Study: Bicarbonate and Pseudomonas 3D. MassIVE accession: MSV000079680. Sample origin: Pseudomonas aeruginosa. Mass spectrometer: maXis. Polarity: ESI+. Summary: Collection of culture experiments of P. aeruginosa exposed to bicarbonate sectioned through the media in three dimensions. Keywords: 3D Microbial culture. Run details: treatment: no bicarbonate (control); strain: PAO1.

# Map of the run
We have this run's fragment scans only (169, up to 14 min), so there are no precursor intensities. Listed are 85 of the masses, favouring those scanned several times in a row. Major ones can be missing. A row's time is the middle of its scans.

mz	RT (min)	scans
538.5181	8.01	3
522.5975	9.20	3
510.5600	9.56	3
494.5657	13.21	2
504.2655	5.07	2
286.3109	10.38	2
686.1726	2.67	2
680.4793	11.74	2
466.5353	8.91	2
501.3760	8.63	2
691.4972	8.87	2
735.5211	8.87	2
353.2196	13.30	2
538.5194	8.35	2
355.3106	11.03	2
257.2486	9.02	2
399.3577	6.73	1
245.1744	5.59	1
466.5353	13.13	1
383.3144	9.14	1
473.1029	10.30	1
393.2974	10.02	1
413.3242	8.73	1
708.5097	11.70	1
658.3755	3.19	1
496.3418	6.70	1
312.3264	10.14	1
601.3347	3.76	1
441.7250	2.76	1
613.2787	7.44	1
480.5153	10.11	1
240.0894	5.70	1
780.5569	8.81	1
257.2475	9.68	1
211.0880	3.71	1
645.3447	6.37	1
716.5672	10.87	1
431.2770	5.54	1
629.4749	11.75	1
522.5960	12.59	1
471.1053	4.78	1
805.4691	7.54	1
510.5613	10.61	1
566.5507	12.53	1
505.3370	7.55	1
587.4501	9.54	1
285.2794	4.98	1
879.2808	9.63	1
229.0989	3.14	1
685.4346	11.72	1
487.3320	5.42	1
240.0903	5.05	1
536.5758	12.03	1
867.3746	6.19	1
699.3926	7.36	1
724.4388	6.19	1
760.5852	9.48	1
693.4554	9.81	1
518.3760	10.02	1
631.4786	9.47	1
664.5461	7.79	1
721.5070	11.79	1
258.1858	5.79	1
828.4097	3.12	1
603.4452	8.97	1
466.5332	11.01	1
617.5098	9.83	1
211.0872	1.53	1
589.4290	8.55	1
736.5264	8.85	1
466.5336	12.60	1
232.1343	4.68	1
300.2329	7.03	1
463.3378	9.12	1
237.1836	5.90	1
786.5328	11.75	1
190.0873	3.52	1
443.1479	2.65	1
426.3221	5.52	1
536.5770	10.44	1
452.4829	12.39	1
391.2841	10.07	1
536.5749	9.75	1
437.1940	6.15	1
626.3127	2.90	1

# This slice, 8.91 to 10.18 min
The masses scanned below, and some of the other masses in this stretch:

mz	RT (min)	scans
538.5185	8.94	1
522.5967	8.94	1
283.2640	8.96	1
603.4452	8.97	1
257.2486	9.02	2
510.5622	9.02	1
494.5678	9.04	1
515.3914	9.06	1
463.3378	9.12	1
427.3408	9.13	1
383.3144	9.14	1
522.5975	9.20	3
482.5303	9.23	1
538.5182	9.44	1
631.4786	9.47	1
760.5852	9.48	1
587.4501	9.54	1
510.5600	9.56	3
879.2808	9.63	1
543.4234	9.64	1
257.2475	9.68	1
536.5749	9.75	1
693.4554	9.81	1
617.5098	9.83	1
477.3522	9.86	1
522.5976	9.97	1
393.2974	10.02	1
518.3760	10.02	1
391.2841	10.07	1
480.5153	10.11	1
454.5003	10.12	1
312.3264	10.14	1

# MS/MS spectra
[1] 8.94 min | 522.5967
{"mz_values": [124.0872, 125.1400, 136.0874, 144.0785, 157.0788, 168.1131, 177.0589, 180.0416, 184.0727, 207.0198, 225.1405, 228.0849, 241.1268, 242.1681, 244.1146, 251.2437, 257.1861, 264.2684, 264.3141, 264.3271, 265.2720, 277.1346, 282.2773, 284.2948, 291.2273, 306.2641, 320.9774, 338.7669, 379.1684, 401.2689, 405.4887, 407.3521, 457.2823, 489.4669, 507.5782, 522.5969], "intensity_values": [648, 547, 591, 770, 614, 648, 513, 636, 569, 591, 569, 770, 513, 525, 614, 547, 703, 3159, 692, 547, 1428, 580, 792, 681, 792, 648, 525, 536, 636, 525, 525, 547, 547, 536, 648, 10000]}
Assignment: Ion formula probably C36H76N+.

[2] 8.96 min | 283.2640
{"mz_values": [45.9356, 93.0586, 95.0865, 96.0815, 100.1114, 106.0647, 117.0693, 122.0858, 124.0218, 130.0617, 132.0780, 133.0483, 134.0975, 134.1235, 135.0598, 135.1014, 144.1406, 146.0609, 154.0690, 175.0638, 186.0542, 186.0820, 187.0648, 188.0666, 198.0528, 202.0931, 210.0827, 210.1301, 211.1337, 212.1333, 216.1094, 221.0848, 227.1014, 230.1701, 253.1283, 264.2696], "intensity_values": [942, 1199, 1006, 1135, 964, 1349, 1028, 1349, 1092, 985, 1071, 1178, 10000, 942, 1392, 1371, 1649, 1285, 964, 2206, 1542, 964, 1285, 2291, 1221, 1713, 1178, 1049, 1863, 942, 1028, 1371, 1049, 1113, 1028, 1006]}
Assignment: Ion formula probably C18H35O2+. Much of the strong signal is not assigned to this ion.

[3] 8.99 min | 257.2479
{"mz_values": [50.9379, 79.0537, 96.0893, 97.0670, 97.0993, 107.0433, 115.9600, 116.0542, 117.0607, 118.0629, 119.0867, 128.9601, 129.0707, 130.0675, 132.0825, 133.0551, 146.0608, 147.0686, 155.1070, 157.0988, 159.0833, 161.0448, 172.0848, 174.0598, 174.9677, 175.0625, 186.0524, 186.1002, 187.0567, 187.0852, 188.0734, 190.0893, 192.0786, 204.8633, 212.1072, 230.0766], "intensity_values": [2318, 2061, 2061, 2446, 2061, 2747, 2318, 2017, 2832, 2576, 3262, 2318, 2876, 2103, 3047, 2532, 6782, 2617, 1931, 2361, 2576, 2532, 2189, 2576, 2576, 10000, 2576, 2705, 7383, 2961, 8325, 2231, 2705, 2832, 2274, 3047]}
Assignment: No confident match or formula.

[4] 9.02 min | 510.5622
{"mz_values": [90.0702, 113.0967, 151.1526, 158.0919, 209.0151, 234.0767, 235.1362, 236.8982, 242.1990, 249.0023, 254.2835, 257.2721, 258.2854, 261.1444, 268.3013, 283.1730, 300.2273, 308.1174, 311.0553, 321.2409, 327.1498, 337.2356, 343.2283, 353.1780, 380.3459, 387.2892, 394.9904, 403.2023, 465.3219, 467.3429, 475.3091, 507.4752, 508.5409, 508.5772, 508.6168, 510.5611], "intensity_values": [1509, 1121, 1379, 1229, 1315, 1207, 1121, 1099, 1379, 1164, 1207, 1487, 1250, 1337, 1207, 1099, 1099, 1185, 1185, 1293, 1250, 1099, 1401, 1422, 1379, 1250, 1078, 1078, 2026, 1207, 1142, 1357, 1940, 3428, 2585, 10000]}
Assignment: Ion formula probably C34H72NO+. A better scan would help confirm this. Much of the strong signal is not assigned to this ion.

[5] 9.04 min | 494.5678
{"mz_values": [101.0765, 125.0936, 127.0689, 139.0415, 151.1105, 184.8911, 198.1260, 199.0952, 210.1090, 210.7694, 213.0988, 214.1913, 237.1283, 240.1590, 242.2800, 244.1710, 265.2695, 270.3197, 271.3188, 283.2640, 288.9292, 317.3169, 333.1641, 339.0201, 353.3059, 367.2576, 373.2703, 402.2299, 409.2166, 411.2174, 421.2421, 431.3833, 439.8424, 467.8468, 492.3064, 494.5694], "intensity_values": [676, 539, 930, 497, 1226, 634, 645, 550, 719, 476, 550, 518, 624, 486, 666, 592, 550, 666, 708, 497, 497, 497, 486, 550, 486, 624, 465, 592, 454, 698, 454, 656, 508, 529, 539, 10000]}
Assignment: Ion formula probably C34H72N+. A better scan would help confirm this.

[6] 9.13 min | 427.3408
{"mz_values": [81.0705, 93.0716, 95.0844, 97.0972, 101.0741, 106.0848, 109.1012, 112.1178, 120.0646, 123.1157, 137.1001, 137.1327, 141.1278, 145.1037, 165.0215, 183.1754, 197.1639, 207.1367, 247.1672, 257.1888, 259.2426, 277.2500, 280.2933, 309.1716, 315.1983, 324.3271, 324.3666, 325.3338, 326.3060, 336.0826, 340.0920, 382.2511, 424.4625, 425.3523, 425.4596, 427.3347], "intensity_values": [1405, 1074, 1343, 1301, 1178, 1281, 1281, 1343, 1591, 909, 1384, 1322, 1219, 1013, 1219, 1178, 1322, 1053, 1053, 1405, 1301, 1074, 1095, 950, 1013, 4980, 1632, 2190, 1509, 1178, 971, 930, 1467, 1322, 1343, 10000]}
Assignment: Small ions: 137.1327 C10H17+, 120.0646 C4H10NO3+, 109.1012 C8H13+, 106.0848 C4H12NO2+, 81.0705 C6H9+.

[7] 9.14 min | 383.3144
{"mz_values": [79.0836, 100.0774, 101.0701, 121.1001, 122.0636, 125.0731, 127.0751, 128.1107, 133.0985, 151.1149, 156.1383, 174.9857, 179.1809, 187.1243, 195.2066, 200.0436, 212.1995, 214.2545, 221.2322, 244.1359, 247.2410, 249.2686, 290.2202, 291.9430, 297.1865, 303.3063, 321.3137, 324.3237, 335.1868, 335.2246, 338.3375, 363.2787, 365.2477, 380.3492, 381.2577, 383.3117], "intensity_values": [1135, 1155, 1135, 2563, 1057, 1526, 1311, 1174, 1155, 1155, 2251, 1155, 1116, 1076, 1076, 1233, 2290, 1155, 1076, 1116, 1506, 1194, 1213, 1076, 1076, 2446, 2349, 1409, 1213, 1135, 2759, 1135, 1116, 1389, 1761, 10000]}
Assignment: Ion formula probably C23H43O4+. This spectrum alone may not be enough to confirm it. Much of the strong signal is not assigned to this ion.

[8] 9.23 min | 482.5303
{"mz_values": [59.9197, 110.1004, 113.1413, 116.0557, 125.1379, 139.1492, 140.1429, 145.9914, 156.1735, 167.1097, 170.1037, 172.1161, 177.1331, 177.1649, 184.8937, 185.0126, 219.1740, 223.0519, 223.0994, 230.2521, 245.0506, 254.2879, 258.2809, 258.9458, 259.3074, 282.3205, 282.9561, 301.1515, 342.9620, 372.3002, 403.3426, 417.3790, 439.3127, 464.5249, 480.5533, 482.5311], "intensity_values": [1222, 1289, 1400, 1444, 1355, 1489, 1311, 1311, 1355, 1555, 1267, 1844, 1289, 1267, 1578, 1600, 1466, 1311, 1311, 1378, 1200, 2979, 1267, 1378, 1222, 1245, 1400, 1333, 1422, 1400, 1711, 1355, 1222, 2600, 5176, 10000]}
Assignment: Small ions: 156.1735 C10H22N+, 140.1429 C9H18N+.

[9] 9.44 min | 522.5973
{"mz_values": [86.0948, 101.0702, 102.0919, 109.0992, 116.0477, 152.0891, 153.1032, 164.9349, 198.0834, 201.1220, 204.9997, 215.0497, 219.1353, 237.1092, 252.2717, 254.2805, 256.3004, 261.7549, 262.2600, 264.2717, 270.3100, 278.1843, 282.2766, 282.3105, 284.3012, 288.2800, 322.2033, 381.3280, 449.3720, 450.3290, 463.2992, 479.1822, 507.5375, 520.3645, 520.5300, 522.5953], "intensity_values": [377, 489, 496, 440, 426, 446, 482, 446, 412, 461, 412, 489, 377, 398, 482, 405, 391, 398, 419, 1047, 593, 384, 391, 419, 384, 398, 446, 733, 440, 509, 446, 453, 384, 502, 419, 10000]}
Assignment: Ion formula probably C36H76N+.

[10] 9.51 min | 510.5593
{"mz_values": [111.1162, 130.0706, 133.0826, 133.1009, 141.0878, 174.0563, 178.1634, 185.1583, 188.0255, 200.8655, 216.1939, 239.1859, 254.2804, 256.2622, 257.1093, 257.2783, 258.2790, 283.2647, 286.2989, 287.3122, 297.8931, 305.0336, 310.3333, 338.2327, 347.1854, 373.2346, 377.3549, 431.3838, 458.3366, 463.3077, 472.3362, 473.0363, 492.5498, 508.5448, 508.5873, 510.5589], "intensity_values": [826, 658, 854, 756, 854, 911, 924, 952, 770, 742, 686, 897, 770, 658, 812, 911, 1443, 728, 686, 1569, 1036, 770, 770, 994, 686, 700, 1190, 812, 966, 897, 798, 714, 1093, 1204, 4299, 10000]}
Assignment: Precursor loses H2O to 492.5498. Ion formula probably C34H72NO+. A better scan would help confirm this.

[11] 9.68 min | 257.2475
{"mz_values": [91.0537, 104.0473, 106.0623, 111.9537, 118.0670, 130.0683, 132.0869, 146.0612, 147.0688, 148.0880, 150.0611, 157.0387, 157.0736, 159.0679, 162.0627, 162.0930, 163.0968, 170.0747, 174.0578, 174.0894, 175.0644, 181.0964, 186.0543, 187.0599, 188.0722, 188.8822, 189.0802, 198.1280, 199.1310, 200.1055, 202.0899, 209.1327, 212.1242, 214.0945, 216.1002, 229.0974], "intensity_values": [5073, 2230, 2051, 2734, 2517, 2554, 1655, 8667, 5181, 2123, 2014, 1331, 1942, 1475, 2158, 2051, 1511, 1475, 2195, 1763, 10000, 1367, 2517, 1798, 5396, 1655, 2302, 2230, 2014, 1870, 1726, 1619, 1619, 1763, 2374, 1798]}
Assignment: Ion formula probably C16H33O2+. Much of the strong signal is not assigned to this ion.

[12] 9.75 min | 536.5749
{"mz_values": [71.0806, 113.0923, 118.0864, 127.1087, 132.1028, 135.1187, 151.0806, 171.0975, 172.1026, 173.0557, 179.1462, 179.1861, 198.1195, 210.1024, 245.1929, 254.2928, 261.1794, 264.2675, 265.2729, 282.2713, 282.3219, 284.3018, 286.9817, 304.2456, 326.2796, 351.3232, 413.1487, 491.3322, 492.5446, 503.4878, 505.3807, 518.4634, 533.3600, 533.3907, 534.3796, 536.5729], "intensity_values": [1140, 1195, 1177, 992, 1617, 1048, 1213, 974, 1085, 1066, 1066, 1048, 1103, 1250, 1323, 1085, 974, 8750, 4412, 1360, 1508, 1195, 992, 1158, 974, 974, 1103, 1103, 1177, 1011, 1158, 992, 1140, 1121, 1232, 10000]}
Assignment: Ion formula probably C36H74NO+. A better scan would help confirm this. Much of the strong signal is not assigned to this ion.

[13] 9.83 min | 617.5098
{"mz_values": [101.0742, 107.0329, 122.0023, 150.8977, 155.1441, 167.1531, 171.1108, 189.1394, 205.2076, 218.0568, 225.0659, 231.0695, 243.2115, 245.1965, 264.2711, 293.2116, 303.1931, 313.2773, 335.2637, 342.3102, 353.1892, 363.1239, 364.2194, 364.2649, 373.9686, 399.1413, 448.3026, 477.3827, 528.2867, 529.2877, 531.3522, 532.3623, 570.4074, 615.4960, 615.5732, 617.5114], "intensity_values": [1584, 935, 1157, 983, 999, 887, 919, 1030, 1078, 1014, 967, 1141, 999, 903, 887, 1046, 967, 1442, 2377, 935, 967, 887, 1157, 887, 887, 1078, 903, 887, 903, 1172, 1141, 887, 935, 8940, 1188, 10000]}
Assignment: Small ions: 155.1441 C10H19O+, 107.0329 C3H7O4+.

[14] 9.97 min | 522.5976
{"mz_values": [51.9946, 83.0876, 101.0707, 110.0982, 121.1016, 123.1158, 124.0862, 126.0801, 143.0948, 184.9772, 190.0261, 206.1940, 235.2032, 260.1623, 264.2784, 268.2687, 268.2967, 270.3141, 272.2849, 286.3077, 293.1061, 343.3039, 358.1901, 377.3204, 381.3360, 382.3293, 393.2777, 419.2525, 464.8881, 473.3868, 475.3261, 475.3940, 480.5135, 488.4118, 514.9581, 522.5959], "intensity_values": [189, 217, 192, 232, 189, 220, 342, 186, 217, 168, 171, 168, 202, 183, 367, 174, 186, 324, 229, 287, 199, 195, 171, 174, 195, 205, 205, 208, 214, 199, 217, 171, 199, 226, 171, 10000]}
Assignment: Ion formula probably C36H76N+.

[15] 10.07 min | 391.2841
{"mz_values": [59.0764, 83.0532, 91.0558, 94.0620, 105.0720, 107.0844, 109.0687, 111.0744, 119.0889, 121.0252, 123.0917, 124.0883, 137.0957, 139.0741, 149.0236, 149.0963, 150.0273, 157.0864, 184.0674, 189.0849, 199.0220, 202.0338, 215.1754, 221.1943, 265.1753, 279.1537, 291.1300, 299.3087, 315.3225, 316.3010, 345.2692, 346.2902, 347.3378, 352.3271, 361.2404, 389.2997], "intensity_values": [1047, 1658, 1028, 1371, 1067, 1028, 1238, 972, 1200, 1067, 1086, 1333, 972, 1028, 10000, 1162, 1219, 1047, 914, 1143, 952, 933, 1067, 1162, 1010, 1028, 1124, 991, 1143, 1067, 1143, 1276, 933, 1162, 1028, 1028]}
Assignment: Likely formula C24H38O4 ([M+H]+, ion C24H39O4+). Much of the strong signal is not assigned to this ion.

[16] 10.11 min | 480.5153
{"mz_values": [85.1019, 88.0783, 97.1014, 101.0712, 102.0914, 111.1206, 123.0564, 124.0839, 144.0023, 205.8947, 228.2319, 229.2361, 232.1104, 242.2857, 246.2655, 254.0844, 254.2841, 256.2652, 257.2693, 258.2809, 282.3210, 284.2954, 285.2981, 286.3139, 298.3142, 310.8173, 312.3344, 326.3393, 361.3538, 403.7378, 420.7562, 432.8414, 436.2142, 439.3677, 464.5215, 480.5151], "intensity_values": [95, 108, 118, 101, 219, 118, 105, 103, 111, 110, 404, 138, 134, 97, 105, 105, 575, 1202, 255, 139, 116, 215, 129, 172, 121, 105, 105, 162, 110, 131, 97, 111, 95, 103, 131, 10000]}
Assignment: Likely formula C32H65NO ([M+H]+, ion C32H66NO+).

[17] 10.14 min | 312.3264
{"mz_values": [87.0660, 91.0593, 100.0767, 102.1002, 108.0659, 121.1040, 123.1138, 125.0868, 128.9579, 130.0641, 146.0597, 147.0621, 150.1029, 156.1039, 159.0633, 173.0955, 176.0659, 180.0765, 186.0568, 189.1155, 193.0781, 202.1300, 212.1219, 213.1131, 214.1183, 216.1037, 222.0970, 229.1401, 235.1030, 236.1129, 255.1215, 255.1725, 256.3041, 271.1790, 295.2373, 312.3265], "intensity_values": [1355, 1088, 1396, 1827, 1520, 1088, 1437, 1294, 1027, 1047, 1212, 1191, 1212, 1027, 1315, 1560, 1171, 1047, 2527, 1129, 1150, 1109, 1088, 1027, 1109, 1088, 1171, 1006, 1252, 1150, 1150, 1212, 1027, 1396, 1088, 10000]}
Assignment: Ion formula probably C20H42NO+. A better scan would help confirm this. Much of the strong signal is not assigned to this ion.

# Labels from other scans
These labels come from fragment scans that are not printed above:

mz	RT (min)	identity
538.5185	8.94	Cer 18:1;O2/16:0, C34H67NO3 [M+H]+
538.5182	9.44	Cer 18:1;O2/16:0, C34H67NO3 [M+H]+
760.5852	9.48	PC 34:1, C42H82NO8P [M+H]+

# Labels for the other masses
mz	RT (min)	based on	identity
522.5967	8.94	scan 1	tentatively C36H76N+
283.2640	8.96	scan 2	tentatively C18H35O2+ (the spectrum may be mixed)
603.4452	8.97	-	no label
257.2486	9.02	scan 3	no label
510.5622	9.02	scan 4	tentatively C34H72NO+ (the spectrum may be mixed)
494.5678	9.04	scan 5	tentatively C34H72N+
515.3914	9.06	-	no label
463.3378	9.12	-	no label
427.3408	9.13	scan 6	no label
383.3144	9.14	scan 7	tentatively C23H43O4+ (the spectrum may be mixed)
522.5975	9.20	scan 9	tentatively C36H76N+
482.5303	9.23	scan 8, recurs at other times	no label (perhaps background, or a peak's tail)
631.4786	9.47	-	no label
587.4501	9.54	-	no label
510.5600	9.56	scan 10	tentatively C34H72NO+
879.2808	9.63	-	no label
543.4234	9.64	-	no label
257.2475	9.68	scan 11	tentatively C16H33O2+ (the spectrum may be mixed)
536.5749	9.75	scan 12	tentatively C36H74NO+ (the spectrum may be mixed)
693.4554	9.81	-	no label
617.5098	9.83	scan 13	no label
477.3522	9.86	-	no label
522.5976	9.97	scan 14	tentatively C36H76N+
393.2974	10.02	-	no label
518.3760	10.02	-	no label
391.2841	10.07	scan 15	probably C24H38O4 [M+H]+ (the spectrum may be mixed)
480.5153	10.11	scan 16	probably C32H65NO [M+H]+
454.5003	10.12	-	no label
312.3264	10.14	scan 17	tentatively C20H42NO+ (the spectrum may be mixed)